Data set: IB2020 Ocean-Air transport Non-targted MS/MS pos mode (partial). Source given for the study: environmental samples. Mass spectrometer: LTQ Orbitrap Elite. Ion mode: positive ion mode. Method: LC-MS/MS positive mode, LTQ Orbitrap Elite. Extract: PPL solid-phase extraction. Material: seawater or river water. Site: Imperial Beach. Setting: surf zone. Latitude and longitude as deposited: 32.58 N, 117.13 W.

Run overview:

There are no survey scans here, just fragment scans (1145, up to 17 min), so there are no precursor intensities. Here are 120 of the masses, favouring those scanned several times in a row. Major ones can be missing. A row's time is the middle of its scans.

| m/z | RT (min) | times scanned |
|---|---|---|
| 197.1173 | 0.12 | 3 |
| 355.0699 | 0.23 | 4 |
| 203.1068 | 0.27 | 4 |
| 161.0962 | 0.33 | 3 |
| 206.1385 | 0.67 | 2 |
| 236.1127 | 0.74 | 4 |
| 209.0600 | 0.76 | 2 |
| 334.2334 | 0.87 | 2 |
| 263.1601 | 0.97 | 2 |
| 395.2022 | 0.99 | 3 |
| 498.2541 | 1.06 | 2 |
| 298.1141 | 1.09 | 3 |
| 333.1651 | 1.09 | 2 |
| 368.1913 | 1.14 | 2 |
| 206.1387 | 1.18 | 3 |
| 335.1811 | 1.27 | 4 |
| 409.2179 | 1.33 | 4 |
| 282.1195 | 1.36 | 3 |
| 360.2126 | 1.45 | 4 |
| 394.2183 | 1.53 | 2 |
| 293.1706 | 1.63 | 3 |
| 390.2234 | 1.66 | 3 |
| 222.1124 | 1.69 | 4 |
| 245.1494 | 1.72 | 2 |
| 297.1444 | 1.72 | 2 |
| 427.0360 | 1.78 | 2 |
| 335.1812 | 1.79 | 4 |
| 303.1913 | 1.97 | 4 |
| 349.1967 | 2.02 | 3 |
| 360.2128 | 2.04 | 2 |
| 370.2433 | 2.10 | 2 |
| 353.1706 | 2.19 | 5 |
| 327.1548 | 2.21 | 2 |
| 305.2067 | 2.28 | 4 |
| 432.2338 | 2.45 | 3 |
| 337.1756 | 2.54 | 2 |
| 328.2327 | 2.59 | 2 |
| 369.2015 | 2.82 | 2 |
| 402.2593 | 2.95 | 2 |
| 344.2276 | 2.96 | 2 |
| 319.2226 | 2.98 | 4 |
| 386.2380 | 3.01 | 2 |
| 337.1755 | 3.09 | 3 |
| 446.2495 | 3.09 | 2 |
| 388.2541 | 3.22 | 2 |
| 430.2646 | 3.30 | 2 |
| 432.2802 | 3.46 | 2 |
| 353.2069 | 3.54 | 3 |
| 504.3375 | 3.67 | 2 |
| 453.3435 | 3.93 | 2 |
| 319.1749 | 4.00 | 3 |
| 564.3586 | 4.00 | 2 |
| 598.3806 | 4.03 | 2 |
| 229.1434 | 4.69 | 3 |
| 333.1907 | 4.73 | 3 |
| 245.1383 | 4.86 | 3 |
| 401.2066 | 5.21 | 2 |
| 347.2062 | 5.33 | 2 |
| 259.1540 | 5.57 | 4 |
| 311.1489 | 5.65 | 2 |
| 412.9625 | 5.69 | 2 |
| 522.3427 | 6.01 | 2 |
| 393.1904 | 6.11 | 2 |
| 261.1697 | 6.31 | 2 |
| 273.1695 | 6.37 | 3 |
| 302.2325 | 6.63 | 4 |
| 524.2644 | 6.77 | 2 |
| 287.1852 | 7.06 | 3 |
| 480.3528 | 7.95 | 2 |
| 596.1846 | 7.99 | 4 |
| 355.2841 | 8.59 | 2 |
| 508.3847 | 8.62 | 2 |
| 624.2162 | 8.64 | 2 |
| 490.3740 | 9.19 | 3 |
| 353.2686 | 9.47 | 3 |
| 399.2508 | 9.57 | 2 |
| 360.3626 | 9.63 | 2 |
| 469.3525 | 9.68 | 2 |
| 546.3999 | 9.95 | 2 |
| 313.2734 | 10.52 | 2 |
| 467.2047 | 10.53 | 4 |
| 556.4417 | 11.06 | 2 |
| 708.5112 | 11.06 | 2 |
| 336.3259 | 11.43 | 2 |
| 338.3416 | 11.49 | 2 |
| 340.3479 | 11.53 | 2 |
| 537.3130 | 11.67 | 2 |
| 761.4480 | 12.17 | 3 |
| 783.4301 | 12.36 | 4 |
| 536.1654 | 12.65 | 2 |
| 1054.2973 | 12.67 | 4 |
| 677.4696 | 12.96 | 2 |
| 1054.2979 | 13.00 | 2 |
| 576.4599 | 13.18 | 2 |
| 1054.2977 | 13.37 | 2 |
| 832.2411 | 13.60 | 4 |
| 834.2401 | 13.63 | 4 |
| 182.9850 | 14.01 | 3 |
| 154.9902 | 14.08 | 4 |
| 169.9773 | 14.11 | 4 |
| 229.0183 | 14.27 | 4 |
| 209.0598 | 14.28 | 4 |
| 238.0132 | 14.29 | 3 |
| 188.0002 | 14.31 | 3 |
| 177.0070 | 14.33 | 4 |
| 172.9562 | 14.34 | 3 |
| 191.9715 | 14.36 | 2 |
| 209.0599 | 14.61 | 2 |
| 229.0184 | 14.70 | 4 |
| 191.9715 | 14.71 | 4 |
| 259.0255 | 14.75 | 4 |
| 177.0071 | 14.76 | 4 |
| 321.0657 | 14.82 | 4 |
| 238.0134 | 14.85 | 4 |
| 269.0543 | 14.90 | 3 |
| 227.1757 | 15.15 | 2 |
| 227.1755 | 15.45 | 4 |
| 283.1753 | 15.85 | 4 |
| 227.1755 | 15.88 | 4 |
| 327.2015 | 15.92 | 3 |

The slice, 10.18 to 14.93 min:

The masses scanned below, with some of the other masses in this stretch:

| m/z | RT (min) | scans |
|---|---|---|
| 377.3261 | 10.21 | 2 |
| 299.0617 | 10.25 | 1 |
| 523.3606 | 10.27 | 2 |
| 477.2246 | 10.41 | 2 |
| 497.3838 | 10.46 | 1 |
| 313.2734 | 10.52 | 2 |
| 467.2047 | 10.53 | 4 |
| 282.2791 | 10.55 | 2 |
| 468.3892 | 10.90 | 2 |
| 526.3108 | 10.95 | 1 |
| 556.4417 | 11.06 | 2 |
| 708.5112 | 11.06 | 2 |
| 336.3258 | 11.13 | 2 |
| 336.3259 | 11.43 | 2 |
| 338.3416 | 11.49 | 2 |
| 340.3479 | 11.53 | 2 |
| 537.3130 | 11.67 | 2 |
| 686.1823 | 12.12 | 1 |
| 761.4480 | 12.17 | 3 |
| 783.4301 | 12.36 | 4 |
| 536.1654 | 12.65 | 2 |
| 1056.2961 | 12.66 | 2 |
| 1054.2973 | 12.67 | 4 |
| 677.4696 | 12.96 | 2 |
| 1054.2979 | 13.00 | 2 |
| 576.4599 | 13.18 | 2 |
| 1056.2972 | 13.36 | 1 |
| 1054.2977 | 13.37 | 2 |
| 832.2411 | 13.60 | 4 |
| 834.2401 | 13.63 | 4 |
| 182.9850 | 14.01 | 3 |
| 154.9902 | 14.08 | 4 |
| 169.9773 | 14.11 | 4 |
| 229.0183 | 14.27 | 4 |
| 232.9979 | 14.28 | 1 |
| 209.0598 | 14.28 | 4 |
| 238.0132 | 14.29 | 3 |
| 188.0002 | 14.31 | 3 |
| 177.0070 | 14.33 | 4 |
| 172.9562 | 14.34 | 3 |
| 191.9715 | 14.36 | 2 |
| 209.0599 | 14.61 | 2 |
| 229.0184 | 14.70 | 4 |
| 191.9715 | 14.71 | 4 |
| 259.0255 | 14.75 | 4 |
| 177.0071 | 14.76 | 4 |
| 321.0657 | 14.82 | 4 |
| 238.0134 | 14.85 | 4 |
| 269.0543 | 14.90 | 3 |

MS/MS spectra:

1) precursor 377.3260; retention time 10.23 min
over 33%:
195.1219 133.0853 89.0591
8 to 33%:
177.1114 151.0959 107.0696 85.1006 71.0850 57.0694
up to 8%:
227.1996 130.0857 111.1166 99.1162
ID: Tentatively 2-[2-[2-(2-tridecoxyethoxy)ethoxy]ethoxy]ethanol, CCCCCCCCCCCCCOCCOCCOCCOCCO or a related isomer (C21H44O5, [M+H]+). Estimated probability 0.58. Class: Organooxygen compounds.
Annotated peaks: 57.0694 = C4H9+; 71.0850 = C5H11+; 85.1006 = C6H13+; 107.0696 = C4H11O3+; 151.0959 = C6H15O4+; 195.1219 = C8H19O5+

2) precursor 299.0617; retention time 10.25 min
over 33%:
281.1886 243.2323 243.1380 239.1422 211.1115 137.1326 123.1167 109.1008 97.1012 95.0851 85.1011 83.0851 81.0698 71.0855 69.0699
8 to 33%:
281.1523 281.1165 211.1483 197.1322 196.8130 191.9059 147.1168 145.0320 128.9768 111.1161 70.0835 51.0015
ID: Ion formula probably C9H15O11+. Possibly formed in the source.

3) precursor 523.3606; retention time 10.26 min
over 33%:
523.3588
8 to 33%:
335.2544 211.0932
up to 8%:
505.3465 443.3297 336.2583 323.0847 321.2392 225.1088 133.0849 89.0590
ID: Ion formula probably C28H52NaO7+. Estimated probability 0.51.
Annotated peaks: 211.0932 = C9H16NaO4+; 225.1088 = C10H18NaO4+; 321.2392 = C18H34NaO3+; 335.2544 = C19H36NaO3+; 523.3588 = C28H52NaO7+ precursor

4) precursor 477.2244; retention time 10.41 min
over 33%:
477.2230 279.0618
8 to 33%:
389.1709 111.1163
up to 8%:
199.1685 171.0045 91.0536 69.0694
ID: Tentatively CC(C)C(=O)OCC(C)(C)C(OC(=O)c1ccccc1C(=O)OCc1ccccc1)C(C)C or a related isomer (C27H34O6, [M+Na]+). Estimated probability 0.56. Class: Benzene and substituted derivatives.
Annotated peaks: 111.1163 = C8H15+; 279.0618 = C15H12NaO4+; 389.1709 = C23H26NaO4+; 477.2230 = C27H34NaO6+ precursor

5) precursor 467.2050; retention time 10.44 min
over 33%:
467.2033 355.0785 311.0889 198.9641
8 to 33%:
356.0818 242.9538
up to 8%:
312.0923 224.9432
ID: Ranked ion formulas (unconfirmed): C19H35N2O9S+, score 0.25.

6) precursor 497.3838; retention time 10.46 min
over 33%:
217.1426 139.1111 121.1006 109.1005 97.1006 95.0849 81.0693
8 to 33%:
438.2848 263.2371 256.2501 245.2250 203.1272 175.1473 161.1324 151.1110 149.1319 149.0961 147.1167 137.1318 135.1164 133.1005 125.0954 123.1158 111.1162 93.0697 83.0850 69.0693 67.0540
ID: Ranked ion formulas (unconfirmed): C29H53O6+, score 0.89. If right, neutral C29H52O6, [M+H]+. Under C29H53O6+: assigned product ions: 245.2250 C18H29+, 217.1426 C11H21O4+, 203.1272 C10H19O4+, 175.1473 C13H19+, 161.1324 C12H17+, 151.1110 C10H15O+, 149.1319 C11H17+, 149.0961 C10H13O+, 147.1167 C11H15+, 139.1111 C9H15O+, 137.1318 C10H17+, 135.1164 C10H15+, 133.1005 C10H13+, 125.0954 C8H13O+, 123.1158 C9H15+, 121.1006 C9H13+, 111.1162 C8H15+, 109.1005 C8H13+, 97.1006 C7H13+, 95.0849 C7H11+, 93.0697 C7H9+, 83.0850 C6H11+, 81.0693 C6H9+, 69.0693 C5H9+, 67.0540 C5H7+.

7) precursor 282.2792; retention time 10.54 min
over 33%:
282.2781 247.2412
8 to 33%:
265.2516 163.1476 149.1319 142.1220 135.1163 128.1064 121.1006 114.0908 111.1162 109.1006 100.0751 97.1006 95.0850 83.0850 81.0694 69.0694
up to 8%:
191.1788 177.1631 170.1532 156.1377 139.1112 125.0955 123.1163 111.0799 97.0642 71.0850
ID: Tentatively the lipid FA 18:1 amide (C18H35NO, [M+H]+). Estimated probability 0.51.
Annotated peaks: 69.0694 = C5H9+; 71.0850 = C5H11+; 81.0694 = C6H9+; 83.0850 = C6H11+; 95.0850 = C7H11+; 97.0642 = C6H9O+; 97.1006 = C7H13+; 100.0751 = C5H10NO+; 109.1006 = C8H13+; 111.0799 = C7H11O+; 111.1162 = C8H15+; 114.0908 = C6H12NO+; 121.1006 = C9H13+; 123.1163 = C9H15+; 125.0955 = C8H13O+; 128.1064 = C7H14NO+; 135.1163 = C10H15+; 139.1112 = C9H15O+; 142.1220 = C8H16NO+; 149.1319 = C11H17+; 156.1377 = C9H18NO+; 170.1532 = C10H20NO+; 247.2412 = C18H31+; 265.2516 = C18H33O+; 282.2781 = C18H36NO+ precursor

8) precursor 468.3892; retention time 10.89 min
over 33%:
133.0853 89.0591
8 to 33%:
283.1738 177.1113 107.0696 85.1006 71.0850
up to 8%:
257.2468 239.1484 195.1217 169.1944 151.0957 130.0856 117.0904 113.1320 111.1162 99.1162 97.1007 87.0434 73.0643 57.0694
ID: Likely formula C24H50O7 ([M+NH4]+, ion C24H54NO7+). Estimated probability 0.81. Class: Organooxygen compounds.
Possible structures for C24H50O7 [M+NH4]+ (probability): Hexaethylene glycol monododecyl ether, CCCCCCCCCCCCOCCOCCOCCOCCOCCOCCO 0.38; CCCCCCCCCCC(C)OCCOCCOCCOCCOCCOCCO (in silico) 0.05; not listed 0.57
Annotated peaks: 57.0694 = C4H9+; 71.0850 = C5H11+; 85.1006 = C6H13+; 107.0696 = C4H11O3+; 117.0904 = C6H13O2+; 151.0957 = C6H15O4+; 195.1217 = C8H19O5+; 239.1484 = C10H23O6+; 257.2468 = C16H33O2+; 283.1738 = C12H27O7+

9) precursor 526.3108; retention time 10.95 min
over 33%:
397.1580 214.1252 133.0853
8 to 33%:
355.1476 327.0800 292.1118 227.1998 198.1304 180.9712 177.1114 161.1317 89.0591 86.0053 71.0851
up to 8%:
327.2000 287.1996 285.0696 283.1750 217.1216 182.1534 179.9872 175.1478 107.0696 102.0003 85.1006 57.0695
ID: By mass alone: 161.1317 C12H17+, 133.0853 C6H13O3+, 89.0591 C4H9O2+, 71.0851 C5H11+.

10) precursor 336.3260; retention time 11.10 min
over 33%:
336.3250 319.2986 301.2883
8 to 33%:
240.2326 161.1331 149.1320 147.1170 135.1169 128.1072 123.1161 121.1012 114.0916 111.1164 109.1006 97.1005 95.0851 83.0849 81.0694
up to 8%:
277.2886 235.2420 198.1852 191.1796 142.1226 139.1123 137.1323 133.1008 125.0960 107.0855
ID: Tentatively the lipid FA 22:2 amide (C22H41NO, [M+H]+). Estimated probability 0.62.
Annotated peaks: 81.0694 = C6H9+; 83.0849 = C6H11+; 95.0851 = C7H11+; 97.1005 = C7H13+; 107.0855 = C8H11+; 109.1006 = C8H13+; 111.1164 = C8H15+; 114.0916 = C6H12NO+; 121.1012 = C9H13+; 123.1161 = C9H15+; 125.0960 = C8H13O+; 128.1072 = C7H14NO+; 133.1008 = C10H13+; 135.1169 = C10H15+; 137.1323 = C10H17+; 142.1226 = C8H16NO+; 147.1170 = C11H15+; 149.1320 = C11H17+; 191.1796 = C14H23+; 198.1852 = C12H24NO+; 235.2420 = C17H31+; 277.2886 = C20H37+; 301.2883 = C22H37+; 319.2986 = C22H39O+; 336.3250 = C22H42NO+ precursor

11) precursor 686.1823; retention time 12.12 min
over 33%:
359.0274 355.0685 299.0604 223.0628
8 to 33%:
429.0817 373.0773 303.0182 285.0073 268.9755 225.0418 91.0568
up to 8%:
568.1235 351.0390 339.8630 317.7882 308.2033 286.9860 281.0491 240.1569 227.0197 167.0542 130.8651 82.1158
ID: Reads as siloxane background ion. Estimated probability 0.95.

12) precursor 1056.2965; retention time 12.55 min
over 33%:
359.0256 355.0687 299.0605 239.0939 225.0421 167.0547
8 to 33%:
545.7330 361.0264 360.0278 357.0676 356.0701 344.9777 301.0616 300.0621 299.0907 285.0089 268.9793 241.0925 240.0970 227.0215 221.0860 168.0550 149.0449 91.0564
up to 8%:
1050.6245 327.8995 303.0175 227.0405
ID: Reads as siloxane background ion. Estimated probability 0.95.

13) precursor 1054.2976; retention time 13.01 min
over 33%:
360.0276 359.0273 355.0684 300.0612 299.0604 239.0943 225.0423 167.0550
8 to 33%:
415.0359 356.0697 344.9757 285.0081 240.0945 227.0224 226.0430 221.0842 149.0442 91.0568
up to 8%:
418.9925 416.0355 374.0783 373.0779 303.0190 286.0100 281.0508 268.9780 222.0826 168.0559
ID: Reads as siloxane background ion. Estimated probability 0.95.

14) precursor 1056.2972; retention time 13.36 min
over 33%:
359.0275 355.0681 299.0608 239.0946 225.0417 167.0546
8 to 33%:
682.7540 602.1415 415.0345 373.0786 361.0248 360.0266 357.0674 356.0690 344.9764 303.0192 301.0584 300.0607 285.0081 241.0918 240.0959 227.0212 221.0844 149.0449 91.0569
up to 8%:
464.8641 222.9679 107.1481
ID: Reads as siloxane background ion. Estimated probability 0.95.

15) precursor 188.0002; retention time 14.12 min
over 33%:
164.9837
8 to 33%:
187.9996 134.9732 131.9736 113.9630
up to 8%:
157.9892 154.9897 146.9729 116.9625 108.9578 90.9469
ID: Reads as inorganic or metal-containing ion. Estimated probability 0.80.

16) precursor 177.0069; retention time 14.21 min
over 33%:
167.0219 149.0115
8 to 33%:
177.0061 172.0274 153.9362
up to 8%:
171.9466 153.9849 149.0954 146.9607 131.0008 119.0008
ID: Reads as metal adduct ion. Estimated probability 0.89.

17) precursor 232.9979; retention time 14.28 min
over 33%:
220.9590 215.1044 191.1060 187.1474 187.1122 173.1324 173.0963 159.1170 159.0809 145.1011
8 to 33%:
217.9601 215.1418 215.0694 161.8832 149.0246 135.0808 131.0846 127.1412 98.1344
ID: Unknown.

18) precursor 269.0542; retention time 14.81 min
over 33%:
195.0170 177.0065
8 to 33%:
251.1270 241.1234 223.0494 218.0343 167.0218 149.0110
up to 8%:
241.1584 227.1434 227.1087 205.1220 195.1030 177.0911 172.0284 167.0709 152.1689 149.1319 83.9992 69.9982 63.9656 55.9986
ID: Reads as metal adduct ion. Estimated probability 0.73.

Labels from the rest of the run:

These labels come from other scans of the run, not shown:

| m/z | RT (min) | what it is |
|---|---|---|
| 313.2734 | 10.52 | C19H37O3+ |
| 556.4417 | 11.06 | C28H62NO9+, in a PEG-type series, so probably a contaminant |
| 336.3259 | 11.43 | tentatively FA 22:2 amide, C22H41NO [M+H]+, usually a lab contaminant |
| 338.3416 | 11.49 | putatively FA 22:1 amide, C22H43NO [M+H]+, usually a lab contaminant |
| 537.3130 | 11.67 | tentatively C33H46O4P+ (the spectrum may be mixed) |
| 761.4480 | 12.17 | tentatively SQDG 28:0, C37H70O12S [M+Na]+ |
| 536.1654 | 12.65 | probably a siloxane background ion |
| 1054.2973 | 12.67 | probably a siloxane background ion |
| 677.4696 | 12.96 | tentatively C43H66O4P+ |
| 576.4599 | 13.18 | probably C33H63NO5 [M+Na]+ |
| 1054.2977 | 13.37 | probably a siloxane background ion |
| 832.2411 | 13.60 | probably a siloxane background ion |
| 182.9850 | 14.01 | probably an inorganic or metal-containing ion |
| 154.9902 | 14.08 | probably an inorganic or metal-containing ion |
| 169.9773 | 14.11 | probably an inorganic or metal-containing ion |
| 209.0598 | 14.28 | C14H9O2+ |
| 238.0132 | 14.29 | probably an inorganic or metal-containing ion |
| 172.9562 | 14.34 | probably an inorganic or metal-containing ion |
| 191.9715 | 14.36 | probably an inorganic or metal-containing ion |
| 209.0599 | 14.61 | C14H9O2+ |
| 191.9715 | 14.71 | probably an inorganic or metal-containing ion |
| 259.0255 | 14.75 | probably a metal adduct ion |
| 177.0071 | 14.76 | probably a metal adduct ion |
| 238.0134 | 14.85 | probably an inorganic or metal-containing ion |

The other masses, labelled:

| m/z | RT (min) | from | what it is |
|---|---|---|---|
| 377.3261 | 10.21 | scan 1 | tentatively 2-[2-[2-(2-tridecoxyethoxy)ethoxy]ethoxy]ethanol or an isomer, C21H44O5 [M+H]+, usually a lab contaminant |
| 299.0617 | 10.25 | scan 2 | tentatively C9H15O11+ |
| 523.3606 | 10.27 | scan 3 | tentatively C28H52NaO7+ |
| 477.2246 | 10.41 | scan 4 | tentatively CC(C)C(=O)OCC(C)(C)C(OC(=O)c1ccccc1C(=O)OCc1ccccc1)C(C)C or an isomer, C27H34O6 [M+Na]+, usually a lab contaminant |
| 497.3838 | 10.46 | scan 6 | no label |
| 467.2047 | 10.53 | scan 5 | no label |
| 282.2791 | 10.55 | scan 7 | tentatively FA 18:1 amide, C18H35NO [M+H]+, usually a lab contaminant |
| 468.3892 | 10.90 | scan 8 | probably C24H50O7 [M+NH4]+, in a PEG-type series, so probably a contaminant |
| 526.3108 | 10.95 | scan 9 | no label |
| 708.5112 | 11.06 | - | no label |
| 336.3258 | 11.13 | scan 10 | tentatively FA 22:2 amide, C22H41NO [M+H]+, usually a lab contaminant |
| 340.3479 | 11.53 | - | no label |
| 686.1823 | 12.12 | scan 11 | probably a siloxane background ion |
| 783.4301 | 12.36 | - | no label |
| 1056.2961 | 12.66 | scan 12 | probably a siloxane background ion |
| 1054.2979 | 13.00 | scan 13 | probably a siloxane background ion |
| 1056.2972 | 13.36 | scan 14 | probably a siloxane background ion |
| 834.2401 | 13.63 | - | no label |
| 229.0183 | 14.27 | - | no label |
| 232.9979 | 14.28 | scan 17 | no label |
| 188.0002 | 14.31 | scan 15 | probably an inorganic or metal-containing ion |
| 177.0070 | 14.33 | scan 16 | probably a metal adduct ion |
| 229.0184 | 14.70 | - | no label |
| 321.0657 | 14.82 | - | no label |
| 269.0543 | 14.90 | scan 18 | probably a metal adduct ion |